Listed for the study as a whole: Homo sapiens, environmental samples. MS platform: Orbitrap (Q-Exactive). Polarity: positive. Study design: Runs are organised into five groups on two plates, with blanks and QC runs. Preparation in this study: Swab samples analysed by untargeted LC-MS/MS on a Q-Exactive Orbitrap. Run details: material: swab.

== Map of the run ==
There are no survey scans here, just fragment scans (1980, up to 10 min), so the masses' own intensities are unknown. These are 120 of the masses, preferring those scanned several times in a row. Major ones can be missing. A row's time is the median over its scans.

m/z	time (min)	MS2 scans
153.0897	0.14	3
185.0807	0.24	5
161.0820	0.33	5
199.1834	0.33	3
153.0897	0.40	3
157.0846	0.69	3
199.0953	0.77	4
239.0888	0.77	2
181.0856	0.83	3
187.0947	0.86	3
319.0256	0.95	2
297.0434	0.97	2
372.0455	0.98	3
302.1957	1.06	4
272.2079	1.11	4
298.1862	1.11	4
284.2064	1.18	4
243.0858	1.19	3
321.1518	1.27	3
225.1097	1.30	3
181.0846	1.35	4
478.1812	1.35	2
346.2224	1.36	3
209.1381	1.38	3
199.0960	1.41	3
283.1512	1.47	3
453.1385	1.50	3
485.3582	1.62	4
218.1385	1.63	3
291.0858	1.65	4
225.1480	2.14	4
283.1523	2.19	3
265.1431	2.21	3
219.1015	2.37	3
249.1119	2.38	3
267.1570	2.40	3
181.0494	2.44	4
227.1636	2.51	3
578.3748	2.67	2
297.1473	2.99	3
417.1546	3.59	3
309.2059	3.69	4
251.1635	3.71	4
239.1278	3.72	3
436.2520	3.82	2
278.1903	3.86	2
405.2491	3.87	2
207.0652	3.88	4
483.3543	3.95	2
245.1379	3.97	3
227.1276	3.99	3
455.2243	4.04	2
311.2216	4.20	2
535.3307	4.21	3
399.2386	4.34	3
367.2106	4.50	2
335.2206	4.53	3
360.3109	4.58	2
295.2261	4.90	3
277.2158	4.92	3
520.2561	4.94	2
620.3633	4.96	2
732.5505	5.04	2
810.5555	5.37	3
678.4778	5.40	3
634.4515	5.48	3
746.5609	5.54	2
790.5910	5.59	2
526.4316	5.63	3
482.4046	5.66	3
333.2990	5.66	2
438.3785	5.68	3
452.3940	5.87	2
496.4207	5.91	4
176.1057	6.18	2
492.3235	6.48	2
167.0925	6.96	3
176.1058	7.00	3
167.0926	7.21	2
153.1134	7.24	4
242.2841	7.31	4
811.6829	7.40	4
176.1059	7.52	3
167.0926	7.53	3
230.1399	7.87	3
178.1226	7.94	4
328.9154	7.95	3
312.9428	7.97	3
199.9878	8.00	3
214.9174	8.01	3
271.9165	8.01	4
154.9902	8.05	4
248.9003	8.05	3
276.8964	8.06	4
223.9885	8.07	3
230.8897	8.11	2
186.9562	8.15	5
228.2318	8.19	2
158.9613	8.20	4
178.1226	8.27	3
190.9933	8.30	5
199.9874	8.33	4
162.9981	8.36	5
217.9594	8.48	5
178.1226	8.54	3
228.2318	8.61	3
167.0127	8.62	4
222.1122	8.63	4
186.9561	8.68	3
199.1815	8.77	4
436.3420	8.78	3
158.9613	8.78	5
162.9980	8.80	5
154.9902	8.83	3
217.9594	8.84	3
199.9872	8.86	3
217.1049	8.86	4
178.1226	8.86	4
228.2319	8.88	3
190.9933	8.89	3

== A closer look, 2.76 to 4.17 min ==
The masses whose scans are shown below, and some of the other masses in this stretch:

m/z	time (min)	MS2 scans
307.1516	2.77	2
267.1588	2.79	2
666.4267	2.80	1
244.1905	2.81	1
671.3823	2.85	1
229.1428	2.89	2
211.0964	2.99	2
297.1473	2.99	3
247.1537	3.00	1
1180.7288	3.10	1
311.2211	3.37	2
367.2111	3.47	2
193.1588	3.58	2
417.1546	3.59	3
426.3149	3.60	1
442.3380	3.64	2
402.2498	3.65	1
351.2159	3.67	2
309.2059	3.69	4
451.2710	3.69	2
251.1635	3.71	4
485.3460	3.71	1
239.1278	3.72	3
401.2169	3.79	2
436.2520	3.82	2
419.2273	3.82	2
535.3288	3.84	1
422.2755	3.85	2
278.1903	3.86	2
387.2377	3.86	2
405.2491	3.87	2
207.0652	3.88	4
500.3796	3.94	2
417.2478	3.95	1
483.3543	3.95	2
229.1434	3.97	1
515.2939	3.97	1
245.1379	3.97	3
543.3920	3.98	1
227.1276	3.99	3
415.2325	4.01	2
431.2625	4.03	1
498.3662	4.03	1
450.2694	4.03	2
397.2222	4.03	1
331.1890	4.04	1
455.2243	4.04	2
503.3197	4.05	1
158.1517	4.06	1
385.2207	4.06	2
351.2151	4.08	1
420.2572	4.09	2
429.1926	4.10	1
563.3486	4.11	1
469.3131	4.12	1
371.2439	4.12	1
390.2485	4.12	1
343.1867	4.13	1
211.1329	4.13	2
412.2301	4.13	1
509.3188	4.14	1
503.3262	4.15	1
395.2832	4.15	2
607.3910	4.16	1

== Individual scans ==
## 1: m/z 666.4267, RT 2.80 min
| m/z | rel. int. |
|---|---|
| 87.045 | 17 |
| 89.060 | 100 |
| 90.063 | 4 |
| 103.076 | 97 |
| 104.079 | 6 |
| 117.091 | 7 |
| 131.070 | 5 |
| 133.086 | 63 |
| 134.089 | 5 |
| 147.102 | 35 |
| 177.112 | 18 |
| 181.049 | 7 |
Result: [M+NH4]+ of C29H60O15, probably COCCOCCOCCOCCOCCOCCOCCOCCOCCOCCOCCOCCOCCOCCO.
Possible structures for C29H60O15 [M+NH4]+ (probability):
- COCCOCCOCCOCCOCCOCCOCCOCCOCCOCCOCCOCCOCCOCCO, p=0.72
- other, p=0.28
Peak assignments:
- 87.045 C4H7O2+
- 89.060 C4H9O2+
- 103.076 C5H11O2+ from *CCOCCOC
- 117.091 C6H13O2+
- 131.070 C6H11O3+
- 147.102 C7H15O3+ from *CCOCCOCCOC
- 177.112 C8H17O4+
- 181.049 C9H9O4+

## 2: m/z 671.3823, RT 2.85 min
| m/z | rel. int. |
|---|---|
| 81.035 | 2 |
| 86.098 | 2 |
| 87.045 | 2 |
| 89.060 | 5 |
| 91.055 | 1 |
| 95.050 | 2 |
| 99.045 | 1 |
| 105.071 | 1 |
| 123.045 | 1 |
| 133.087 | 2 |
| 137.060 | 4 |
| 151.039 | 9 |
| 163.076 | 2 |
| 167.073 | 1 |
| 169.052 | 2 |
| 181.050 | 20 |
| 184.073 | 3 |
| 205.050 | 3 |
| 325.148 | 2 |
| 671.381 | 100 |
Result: Appears at about the same time as scan 1, and together they fit one molecule, C29H60O15, as [M+NH4]+ there and [M+Na]+ here. [M+Na]+ of C29H60O15; best candidate, uncertain: COCCOCCOCCOCCOCCOCCOCCOCCOCCOCCOCCOCCOCCOCCO. Another ion of the same compound would help confirm this.
Peak assignments:
- 89.060 C4H9O2+
- 91.055 C7H7+
- 95.050 C6H7O+
- 105.071 C8H9+
- 137.060 C8H9O2+
- 151.039 C8H7O3+
- 181.050 C9H9O4+
- 205.050 C11H9O4+
- 325.148 C13H25O9+
- 671.381 precursor

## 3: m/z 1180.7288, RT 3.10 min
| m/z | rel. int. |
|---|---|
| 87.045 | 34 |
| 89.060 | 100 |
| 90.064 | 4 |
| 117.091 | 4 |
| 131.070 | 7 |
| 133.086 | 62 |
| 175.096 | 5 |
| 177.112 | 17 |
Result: [M+NH4]+ of C52H106O27; best candidate, uncertain: OCCOCCOCCOCCOCCOCCOCCOCCOCCOCCOCCOCCOCCOCCOCCOCCOCCOCCOCCOCCOCCOCCOCCOCCOCCOCCO.
Possible structures for C52H106O27 [M+NH4]+ (probability):
- OCCOCCOCCOCCOCCOCCOCCOCCOCCOCCOCCOCCOCCOCCOCCOCCOCCOCCOCCOCCOCCOCCOCCOCCOCCOCCO, p=0.56
- other, p=0.44
Peak assignments:
- 87.045 C4H7O2+
- 89.060 C4H9O2+
- 117.091 C6H13O2+
- 131.070 C6H11O3+
- 175.096 C8H15O4+
- 177.112 C8H17O4+

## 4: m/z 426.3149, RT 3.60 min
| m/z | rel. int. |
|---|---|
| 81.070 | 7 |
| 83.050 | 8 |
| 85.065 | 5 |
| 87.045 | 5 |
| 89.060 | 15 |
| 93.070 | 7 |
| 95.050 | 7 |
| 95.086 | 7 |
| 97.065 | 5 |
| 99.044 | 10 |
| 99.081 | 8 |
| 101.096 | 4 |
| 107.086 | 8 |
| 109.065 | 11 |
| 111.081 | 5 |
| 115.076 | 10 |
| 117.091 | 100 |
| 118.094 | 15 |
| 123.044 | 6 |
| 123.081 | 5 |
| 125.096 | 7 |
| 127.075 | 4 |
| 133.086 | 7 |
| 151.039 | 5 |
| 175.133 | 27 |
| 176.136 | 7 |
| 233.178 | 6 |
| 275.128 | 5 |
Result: [M+H]+ of C21H44O8; a weak lead is PPG (7), CC(O)COC(C)COC(C)COC(C)COC(C)COC(C)COC(C)CO or something close to it. What was isolated is the M+1 isotope of that ion.

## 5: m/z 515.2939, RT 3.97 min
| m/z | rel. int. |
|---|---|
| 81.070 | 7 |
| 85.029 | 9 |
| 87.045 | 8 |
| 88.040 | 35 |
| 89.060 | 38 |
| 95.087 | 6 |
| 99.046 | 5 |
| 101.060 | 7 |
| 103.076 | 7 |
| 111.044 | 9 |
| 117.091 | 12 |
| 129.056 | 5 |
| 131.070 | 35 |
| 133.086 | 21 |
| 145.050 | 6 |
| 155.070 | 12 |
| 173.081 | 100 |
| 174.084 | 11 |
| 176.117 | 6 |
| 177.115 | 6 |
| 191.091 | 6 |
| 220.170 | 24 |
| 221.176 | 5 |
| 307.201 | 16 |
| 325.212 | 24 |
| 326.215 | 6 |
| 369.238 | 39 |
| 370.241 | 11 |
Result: Losses from the precursor: C6H10O4 to 369.238. Fragments with one fitting formula: 155.070 C8H11O3+, 131.070 C6H11O3+, 117.091 C6H13O2+, 111.044 C6H7O2+, 103.076 C5H11O2+, 101.060 C5H9O2+, 89.060 C4H9O2+, 88.040 C3H6NO2+, 87.045 C4H7O2+, 85.029 C4H5O2+, 81.070 C6H9+. Often a marker: 89.060 (polyethylene glycol unit); isomers are possible. No formula scored well. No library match.

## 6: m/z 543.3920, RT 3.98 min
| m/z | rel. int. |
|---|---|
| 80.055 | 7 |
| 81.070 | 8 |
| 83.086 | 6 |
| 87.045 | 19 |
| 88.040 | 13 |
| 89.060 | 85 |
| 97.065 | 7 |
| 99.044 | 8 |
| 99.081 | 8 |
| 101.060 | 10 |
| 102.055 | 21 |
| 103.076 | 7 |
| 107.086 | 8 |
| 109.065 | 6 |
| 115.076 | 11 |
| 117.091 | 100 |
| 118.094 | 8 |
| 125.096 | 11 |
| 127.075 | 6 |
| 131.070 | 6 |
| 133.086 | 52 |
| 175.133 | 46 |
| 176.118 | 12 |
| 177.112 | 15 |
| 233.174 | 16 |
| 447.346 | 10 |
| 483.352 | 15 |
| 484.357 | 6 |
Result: Best ion formula, uncertain: C26H56NO10+. What was isolated is the M+1 isotope of that ion.

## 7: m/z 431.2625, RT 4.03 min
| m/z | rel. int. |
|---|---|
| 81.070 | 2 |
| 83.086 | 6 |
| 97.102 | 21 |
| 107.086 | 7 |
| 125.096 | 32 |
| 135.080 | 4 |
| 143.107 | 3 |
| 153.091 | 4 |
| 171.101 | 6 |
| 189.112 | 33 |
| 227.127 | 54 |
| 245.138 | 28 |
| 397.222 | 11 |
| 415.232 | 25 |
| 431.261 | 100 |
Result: Tentative formulas, best first: C22H39O8+ 0.54. The first would be C22H38O8 as [M+H]+. Assuming C22H39O8+: assigned ions: 415.232 C21H35O8+, 397.222 C21H33O7+, 245.138 C12H21O5+, 227.127 C12H19O4+, 189.112 C9H17O4+, 171.101 C9H15O3+, 153.091 C9H13O2+, 143.107 C8H15O2+, 135.080 C9H11O+, 125.096 C8H13O+, 107.086 C8H11+, 97.102 C7H13+, 83.086 C6H11+, 81.070 C6H9+. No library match.

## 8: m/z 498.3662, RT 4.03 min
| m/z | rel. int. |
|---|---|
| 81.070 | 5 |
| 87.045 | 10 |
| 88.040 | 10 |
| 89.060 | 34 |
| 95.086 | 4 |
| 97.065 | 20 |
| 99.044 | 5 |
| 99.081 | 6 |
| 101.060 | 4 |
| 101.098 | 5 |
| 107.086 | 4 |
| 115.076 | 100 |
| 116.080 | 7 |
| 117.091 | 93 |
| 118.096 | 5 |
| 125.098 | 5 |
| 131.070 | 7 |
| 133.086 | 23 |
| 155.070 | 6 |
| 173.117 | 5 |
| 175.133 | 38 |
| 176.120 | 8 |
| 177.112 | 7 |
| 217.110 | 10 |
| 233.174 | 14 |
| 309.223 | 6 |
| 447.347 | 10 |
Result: Likely formula C24H48O9 ([M+NH4]+, ion C24H52NO9+).
Peak assignments:
- 81.070 C6H9+
- 87.045 C4H7O2+
- 89.060 C4H9O2+
- 95.086 C7H11+
- 97.065 C6H9O+
- 99.044 C5H7O2+
- 99.081 C6H11O+
- 101.060 C5H9O2+
- 107.086 C8H11+
- 115.076 C6H11O2+
- 117.091 C6H13O2+
- 131.070 C6H11O3+
- 155.070 C8H11O3+
- 173.117 C9H17O3+
- 175.133 C9H19O3+
- 177.112 C8H17O4+
- 217.110 C13H15NO2+•
- 233.174 C12H25O4+

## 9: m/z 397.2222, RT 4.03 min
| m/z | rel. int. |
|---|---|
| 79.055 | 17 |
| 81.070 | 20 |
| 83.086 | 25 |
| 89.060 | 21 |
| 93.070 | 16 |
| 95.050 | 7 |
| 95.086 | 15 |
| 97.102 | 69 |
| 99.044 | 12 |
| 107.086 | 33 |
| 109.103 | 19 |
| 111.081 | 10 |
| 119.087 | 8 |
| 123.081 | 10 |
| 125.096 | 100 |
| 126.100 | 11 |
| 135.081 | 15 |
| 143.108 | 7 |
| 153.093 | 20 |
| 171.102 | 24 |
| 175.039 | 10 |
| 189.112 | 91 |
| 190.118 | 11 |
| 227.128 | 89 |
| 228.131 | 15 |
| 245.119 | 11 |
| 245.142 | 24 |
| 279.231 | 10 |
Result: Tentative formulas, best first: C21H33O7+ 0.61. The first would be C21H32O7 as [M+H]+. Assuming C21H33O7+: assigned ions: 279.231 C18H31O2+, 227.128 C12H19O4+, 189.112 C9H17O4+, 175.039 C10H7O3+, 171.102 C9H15O3+, 135.081 C9H11O+, 125.096 C8H13O+, 123.081 C8H11O+, 111.081 C7H11O+, 107.086 C8H11+, 99.044 C5H7O2+, 97.102 C7H13+, 95.086 C7H11+, 95.050 C6H7O+, 93.070 C7H9+, 89.060 C4H9O2+, 83.086 C6H11+, 81.070 C6H9+, 79.055 C6H7+. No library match.

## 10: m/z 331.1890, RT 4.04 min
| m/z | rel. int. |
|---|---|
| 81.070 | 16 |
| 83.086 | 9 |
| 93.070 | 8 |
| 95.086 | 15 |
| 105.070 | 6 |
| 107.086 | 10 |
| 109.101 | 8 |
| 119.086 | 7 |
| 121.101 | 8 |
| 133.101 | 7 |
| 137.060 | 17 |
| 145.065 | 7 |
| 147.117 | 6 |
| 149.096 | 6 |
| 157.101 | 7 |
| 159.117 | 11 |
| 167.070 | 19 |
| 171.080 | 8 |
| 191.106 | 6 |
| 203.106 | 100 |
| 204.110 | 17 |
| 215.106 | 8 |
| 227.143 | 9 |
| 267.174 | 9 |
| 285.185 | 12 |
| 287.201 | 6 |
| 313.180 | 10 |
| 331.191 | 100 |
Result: [M+H]+ of C20H26O4; a weak lead is 15-Hydroxy-7-oxodehydroabietic acid, CC(C)(O)c1ccc2c(c1)C(=O)CC1C(C)(C(=O)O)CCCC21C or something close to it.
Possible structures for C20H26O4 [M+H]+ (probability):
- 15-Hydroxy-7-oxodehydroabietic acid, CC(C)(O)c1ccc2c(c1)C(=O)CC1C(C)(C(=O)O)CCCC21C, p=0.19
- other, p=0.81
Peak assignments:
- 81.070 C6H9+
- 83.086 C6H11+
- 93.070 C7H9+
- 95.086 C7H11+
- 105.070 C8H9+
- 107.086 C8H11+
- 109.101 C8H13+
- 119.086 C9H11+
- 121.101 C9H13+
- 137.060 C8H9O2+
- 145.065 C10H9O+
- 147.117 C11H15+
- 149.096 C10H13O+
- 157.101 C12H13+
- 159.117 C12H15+
- 167.070 C9H11O3+
- 171.080 C12H11O+
- 191.106 C12H15O2+
- 203.106 C13H15O2+
- 215.106 C14H15O2+
- 227.143 C16H19O+
- 267.174 C19H23O+ (CH2O2 + H2O lost)
- 285.185 C19H25O2+ (CH2O2 lost)
- 287.201 C19H27O2+ (CO2 lost)
- 313.180 C20H25O3+ (H2O lost)
- 331.191 precursor

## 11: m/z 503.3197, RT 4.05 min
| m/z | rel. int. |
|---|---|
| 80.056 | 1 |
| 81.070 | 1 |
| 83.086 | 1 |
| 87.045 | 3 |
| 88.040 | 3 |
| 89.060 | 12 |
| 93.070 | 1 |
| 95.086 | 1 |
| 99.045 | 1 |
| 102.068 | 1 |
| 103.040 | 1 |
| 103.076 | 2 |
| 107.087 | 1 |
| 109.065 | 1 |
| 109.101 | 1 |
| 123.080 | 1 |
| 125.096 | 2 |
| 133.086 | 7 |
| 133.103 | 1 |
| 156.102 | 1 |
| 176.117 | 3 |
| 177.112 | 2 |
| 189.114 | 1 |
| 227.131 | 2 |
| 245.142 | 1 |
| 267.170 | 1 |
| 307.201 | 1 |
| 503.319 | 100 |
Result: Comes out with scan 8, and the two masses fit one molecule, C24H48O9, as [M+NH4]+ there and [M+Na]+ here. That would make the ion C24H48NaO9+.
Peak assignments:
- 81.070 C6H9+
- 83.086 C6H11+
- 87.045 C4H7O2+
- 89.060 C4H9O2+
- 93.070 C7H9+
- 95.086 C7H11+
- 99.045 C5H7O2+
- 103.076 C5H11O2+
- 109.065 C7H9O+
- 109.101 C8H13+
- 123.080 C8H11O+
- 125.096 C8H13O+
- 177.112 C8H17O4+
- 503.319 precursor

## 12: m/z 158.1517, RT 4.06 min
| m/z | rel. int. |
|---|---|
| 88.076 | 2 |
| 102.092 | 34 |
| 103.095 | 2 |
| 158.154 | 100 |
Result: Likely formula C9H19NO ([M+H]+, ion C9H20NO+).
Peak assignments:
- 88.076 C4H10NO+ (C5H10 lost)
- 102.092 C5H12NO+ (C4H8 lost)
- 158.154 precursor

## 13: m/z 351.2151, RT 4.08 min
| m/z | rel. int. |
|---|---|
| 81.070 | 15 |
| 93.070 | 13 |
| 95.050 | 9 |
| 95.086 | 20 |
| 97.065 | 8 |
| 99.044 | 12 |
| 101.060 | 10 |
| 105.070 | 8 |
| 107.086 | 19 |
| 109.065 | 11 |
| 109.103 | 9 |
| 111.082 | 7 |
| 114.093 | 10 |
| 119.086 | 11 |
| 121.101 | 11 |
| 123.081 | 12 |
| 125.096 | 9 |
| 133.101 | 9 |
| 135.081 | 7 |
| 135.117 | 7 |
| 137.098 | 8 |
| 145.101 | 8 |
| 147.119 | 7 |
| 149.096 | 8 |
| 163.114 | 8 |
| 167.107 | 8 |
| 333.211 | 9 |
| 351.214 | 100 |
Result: Fragments with one fitting formula: 149.096 C10H13O+, 145.101 C11H13+, 135.117 C10H15+, 135.081 C9H11O+, 125.096 C8H13O+, 123.081 C8H11O+, 121.101 C9H13+, 119.086 C9H11+, 109.065 C7H9O+, 107.086 C8H11+, 105.070 C8H9+, 101.060 C5H9O2+, 99.044 C5H7O2+, 97.065 C6H9O+, 95.086 C7H11+, 95.050 C6H7O+, 93.070 C7H9+, 81.070 C6H9+. No formula scored well. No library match.

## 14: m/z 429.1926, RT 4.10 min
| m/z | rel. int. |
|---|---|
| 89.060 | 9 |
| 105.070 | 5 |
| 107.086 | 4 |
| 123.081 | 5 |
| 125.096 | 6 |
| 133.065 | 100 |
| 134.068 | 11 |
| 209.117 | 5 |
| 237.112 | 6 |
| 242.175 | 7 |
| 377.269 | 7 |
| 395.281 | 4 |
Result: Fragments with one fitting formula: 125.096 C8H13O+, 105.070 C8H9+, 89.060 C4H9O2+. No formula scored well. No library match.

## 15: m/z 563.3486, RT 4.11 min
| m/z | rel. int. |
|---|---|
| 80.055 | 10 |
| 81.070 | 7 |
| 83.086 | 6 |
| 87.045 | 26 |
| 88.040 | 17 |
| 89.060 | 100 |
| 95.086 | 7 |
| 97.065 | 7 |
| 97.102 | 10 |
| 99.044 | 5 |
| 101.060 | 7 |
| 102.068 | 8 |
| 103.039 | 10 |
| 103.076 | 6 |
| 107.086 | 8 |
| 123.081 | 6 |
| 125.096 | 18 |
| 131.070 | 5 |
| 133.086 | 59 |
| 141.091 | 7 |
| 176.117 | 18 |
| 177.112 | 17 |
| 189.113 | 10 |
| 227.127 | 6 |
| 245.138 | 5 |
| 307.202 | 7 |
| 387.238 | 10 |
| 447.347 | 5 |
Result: Fragments with one fitting formula: 141.091 C8H13O2+, 131.070 C6H11O3+, 125.096 C8H13O+, 123.081 C8H11O+, 107.086 C8H11+, 103.076 C5H11O2+, 103.039 C4H7O3+, 101.060 C5H9O2+, 99.044 C5H7O2+, 97.102 C7H13+, 97.065 C6H9O+, 95.086 C7H11+, 89.060 C4H9O2+, 88.040 C3H6NO2+, 87.045 C4H7O2+, 83.086 C6H11+, 81.070 C6H9+. Often a marker: 89.060 (polyethylene glycol unit); isomers are possible. No formula scored well. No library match.

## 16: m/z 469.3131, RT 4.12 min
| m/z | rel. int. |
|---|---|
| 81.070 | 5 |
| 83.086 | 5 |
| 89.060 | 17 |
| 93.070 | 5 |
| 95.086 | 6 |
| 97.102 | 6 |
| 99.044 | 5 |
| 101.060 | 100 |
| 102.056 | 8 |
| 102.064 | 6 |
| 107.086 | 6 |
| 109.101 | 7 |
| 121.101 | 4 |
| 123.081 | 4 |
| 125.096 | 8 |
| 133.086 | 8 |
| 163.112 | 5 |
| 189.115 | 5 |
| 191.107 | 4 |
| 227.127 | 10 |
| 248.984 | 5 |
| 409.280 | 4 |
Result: Fragments with one fitting formula: 163.112 C11H15O+, 125.096 C8H13O+, 109.101 C8H13+, 107.086 C8H11+, 101.060 C5H9O2+, 99.044 C5H7O2+, 97.102 C7H13+, 95.086 C7H11+, 89.060 C4H9O2+. Often a marker: 89.060 (polyethylene glycol unit); isomers are possible. Tentative formulas, best first: C24H46NaO7+ 0.18. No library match.

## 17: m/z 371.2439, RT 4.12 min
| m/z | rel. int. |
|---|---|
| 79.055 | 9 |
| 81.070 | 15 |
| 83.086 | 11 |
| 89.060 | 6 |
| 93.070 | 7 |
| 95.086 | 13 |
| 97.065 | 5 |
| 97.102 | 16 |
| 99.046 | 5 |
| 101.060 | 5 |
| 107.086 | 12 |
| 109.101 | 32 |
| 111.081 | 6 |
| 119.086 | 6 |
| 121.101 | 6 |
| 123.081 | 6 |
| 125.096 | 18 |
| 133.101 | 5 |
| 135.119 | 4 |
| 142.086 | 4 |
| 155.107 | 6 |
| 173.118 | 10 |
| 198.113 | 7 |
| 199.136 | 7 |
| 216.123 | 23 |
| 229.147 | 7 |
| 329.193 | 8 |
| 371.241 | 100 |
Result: Fragments with one fitting formula: 173.118 C9H17O3+, 155.107 C9H15O2+, 142.086 C7H12NO2+, 125.096 C8H13O+, 123.081 C8H11O+, 121.101 C9H13+, 119.086 C9H11+, 111.081 C7H11O+, 109.101 C8H13+, 107.086 C8H11+, 101.060 C5H9O2+, 97.102 C7H13+, 97.065 C6H9O+, 95.086 C7H11+, 93.070 C7H9+, 89.060 C4H9O2+, 83.086 C6H11+, 81.070 C6H9+, 79.055 C6H7+. Often a marker: 89.060 (polyethylene glycol unit); isomers are possible. No formula scored well. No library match.

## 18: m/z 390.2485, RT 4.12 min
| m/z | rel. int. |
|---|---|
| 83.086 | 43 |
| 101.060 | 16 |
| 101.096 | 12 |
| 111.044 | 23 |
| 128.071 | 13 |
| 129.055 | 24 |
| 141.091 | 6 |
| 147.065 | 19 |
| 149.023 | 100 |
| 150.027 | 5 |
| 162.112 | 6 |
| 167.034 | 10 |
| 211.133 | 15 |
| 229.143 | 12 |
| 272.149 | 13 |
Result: Fragments with one fitting formula: 162.112 C7H16NO3+, 141.091 C8H13O2+, 129.055 C6H9O3+, 128.071 C6H10NO2+, 111.044 C6H7O2+, 101.096 C6H13O+, 101.060 C5H9O2+, 83.086 C6H11+. No formula scored well. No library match.

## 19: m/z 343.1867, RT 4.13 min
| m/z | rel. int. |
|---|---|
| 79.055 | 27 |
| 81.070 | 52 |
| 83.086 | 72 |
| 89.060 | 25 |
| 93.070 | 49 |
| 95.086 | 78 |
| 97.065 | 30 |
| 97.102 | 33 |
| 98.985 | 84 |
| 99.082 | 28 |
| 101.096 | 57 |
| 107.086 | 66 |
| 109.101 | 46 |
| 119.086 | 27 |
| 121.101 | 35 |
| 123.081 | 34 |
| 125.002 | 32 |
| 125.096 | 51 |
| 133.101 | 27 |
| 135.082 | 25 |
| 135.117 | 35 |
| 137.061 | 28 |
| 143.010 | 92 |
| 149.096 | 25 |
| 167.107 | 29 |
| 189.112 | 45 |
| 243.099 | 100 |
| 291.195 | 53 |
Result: Likely formula C14H31O7P ([M+H]+, ion C14H32O7P+). Another ion of the same compound would help confirm this.
Peak assignments:
- 79.055 C6H7+
- 81.070 C6H9+
- 83.086 C6H11+
- 89.060 C4H9O2+
- 93.070 C7H9+
- 95.086 C7H11+
- 97.065 C6H9O+
- 97.102 C7H13+
- 98.985 H4O4P+
- 101.096 C6H13O+
- 107.086 C8H11+
- 109.101 C8H13+
- 119.086 C9H11+
- 121.101 C9H13+
- 123.081 C8H11O+
- 125.096 C8H13O+
- 135.117 C10H15+
- 143.010 C2H8O5P+
- 149.096 C10H13O+
- 167.107 C10H15O2+
- 189.112 C9H17O4+
- 243.099 C8H20O6P+

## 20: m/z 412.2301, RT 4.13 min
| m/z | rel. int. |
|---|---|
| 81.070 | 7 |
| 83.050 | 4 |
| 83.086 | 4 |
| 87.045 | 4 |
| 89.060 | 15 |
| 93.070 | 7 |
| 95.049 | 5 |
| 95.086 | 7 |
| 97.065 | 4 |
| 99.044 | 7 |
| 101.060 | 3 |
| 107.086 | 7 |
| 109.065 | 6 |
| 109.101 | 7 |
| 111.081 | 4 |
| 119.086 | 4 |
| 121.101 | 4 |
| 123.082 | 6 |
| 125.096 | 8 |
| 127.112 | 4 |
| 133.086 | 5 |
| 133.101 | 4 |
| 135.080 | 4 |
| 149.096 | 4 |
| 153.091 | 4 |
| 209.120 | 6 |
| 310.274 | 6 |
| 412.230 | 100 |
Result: Fragments with one fitting formula: 149.096 C10H13O+, 135.080 C9H11O+, 127.112 C8H15O+, 125.096 C8H13O+, 121.101 C9H13+, 119.086 C9H11+, 111.081 C7H11O+, 109.101 C8H13+, 109.065 C7H9O+, 107.086 C8H11+, 101.060 C5H9O2+, 99.044 C5H7O2+, 97.065 C6H9O+, 95.086 C7H11+, 95.049 C6H7O+, 93.070 C7H9+, 89.060 C4H9O2+, 83.086 C6H11+, 83.050 C5H7O+, 81.070 C6H9+. Often a marker: 89.060 (polyethylene glycol unit); isomers are possible. Tentative formulas, best first: C19H33F3NO5+ 0.23. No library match.

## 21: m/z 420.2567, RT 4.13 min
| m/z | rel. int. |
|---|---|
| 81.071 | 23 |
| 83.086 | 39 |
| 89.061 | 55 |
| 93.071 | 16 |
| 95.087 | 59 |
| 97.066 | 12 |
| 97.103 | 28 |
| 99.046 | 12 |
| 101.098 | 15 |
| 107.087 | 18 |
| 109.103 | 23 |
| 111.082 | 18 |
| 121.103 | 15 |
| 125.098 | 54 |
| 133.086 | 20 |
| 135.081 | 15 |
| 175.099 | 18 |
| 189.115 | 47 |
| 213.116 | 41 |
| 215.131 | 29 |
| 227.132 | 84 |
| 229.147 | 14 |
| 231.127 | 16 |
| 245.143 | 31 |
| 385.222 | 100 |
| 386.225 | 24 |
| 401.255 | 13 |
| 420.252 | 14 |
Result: Fragments with one fitting formula: 135.081 C9H11O+, 83.086 C6H11+. No formula scored well. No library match.

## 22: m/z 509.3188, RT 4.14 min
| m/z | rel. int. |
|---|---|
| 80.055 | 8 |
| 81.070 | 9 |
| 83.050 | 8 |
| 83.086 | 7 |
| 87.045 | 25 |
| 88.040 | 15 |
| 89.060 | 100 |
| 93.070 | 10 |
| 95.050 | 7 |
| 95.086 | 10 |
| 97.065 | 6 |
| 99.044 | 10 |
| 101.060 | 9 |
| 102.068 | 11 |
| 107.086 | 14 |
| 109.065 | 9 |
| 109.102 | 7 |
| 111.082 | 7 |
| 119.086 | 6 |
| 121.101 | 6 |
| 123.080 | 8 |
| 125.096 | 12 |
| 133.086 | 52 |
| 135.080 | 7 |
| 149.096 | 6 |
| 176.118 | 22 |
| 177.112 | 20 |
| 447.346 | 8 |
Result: Fragments with one fitting formula: 149.096 C10H13O+, 135.080 C9H11O+, 125.096 C8H13O+, 123.080 C8H11O+, 121.101 C9H13+, 119.086 C9H11+, 109.102 C8H13+, 109.065 C7H9O+, 107.086 C8H11+, 101.060 C5H9O2+, 99.044 C5H7O2+, 97.065 C6H9O+, 95.086 C7H11+, 95.050 C6H7O+, 93.070 C7H9+, 89.060 C4H9O2+, 88.040 C3H6NO2+, 87.045 C4H7O2+, 83.086 C6H11+, 83.050 C5H7O+, 81.070 C6H9+. Often a marker: 89.060 (polyethylene glycol unit); isomers are possible. Tentative formulas, best first: C25H46N2NaO7+ 0.15. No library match.

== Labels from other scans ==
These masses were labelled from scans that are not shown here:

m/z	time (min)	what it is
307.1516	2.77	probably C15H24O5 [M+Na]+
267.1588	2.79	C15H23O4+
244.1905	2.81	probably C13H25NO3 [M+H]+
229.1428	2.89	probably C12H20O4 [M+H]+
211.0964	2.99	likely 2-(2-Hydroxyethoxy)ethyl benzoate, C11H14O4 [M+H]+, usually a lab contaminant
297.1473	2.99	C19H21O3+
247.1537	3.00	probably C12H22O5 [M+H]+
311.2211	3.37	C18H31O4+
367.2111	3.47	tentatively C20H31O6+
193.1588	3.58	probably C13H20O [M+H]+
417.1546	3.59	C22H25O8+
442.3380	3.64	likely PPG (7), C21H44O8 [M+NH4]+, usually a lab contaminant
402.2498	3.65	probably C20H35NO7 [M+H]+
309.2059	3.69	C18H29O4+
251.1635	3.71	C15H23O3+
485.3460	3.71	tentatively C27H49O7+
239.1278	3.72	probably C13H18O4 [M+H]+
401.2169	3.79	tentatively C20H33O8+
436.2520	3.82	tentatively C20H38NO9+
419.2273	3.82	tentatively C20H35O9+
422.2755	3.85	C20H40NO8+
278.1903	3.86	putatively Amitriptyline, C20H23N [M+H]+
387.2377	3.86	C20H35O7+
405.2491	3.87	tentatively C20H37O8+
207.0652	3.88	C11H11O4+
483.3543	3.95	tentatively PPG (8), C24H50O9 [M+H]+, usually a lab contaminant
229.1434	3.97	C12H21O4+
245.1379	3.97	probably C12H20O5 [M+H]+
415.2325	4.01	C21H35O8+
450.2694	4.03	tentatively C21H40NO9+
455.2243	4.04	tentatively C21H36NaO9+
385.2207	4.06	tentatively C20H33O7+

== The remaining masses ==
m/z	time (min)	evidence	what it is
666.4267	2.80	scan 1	likely COCCOCCOCCOCCOCCOCCOCCOCCOCCOCCOCCOCCOCCOCCO, C29H60O15 [M+NH4]+, usually a lab contaminant
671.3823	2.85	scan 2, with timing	probably [M+Na]+ of the molecule that gives 666.4267 (likely COCCOCCOCCOCCOCCOCCOCCOCCOCCOCCOCCOCCOCCOCCO), usually a lab contaminant
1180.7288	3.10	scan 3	tentatively OCCOCCOCCOCCOCCOCCOCCOCCOCCOCCOCCOCCOCCOCCOCCOCCOCCOCCOCCOCCOCCOCCOCCOCCOCCOCCO, C52H106O27 [M+NH4]+, usually a lab contaminant
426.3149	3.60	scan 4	perhaps an isotope peak of C21H45O8+
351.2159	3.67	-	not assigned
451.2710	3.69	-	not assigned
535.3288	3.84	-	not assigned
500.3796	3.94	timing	probably [M+NH4]+ of the molecule that gives 483.3543 (tentatively PPG (8)), usually a lab contaminant
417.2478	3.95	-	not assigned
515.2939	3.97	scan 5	not assigned
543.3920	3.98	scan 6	perhaps an isotope peak of C26H56NO10+
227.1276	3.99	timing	probably [M+H-H2O]+ of the molecule that gives 245.1379 (C12H20O5)
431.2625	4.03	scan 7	not assigned
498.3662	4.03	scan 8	probably C24H48O9 [M+NH4]+
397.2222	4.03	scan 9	not assigned
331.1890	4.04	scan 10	tentatively 15-Hydroxy-7-oxodehydroabietic acid or an isomer, C20H26O4 [M+H]+
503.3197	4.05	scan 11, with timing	probably [M+Na]+ of the molecule that gives 498.3662 (C24H48O9)
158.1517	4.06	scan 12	probably C9H19NO [M+H]+
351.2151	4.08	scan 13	not assigned
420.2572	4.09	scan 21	not assigned
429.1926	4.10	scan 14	not assigned
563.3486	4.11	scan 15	not assigned
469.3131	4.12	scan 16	not assigned
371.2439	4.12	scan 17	not assigned
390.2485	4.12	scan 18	not assigned
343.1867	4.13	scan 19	probably C14H31O7P [M+H]+
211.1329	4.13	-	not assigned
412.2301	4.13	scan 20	not assigned
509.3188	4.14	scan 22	not assigned
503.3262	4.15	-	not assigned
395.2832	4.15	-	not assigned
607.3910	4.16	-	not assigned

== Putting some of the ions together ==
- At 2.80 min, 2 masses probably come from one molecule, likely COCCOCCOCCOCCOCCOCCOCCOCCOCCOCCOCCOCCOCCOCCO (C29H60O15), usually a lab contaminant: 666.4267 [M+NH4]+ and 671.3823 [M+Na]+.
- At 3.95 min, 2 masses probably come from one molecule, tentatively PPG (8) (C24H50O9), usually a lab contaminant: 483.3543 [M+H]+ and 500.3796 [M+NH4]+.
- At 3.97 min, 2 masses probably come from one molecule, C12H20O5: 245.1379 [M+H]+ and 227.1276 [M+H-H2O]+.
- At 4.03 min, 2 masses probably come from one molecule, C24H48O9: 498.3662 [M+NH4]+ and 503.3197 [M+Na]+.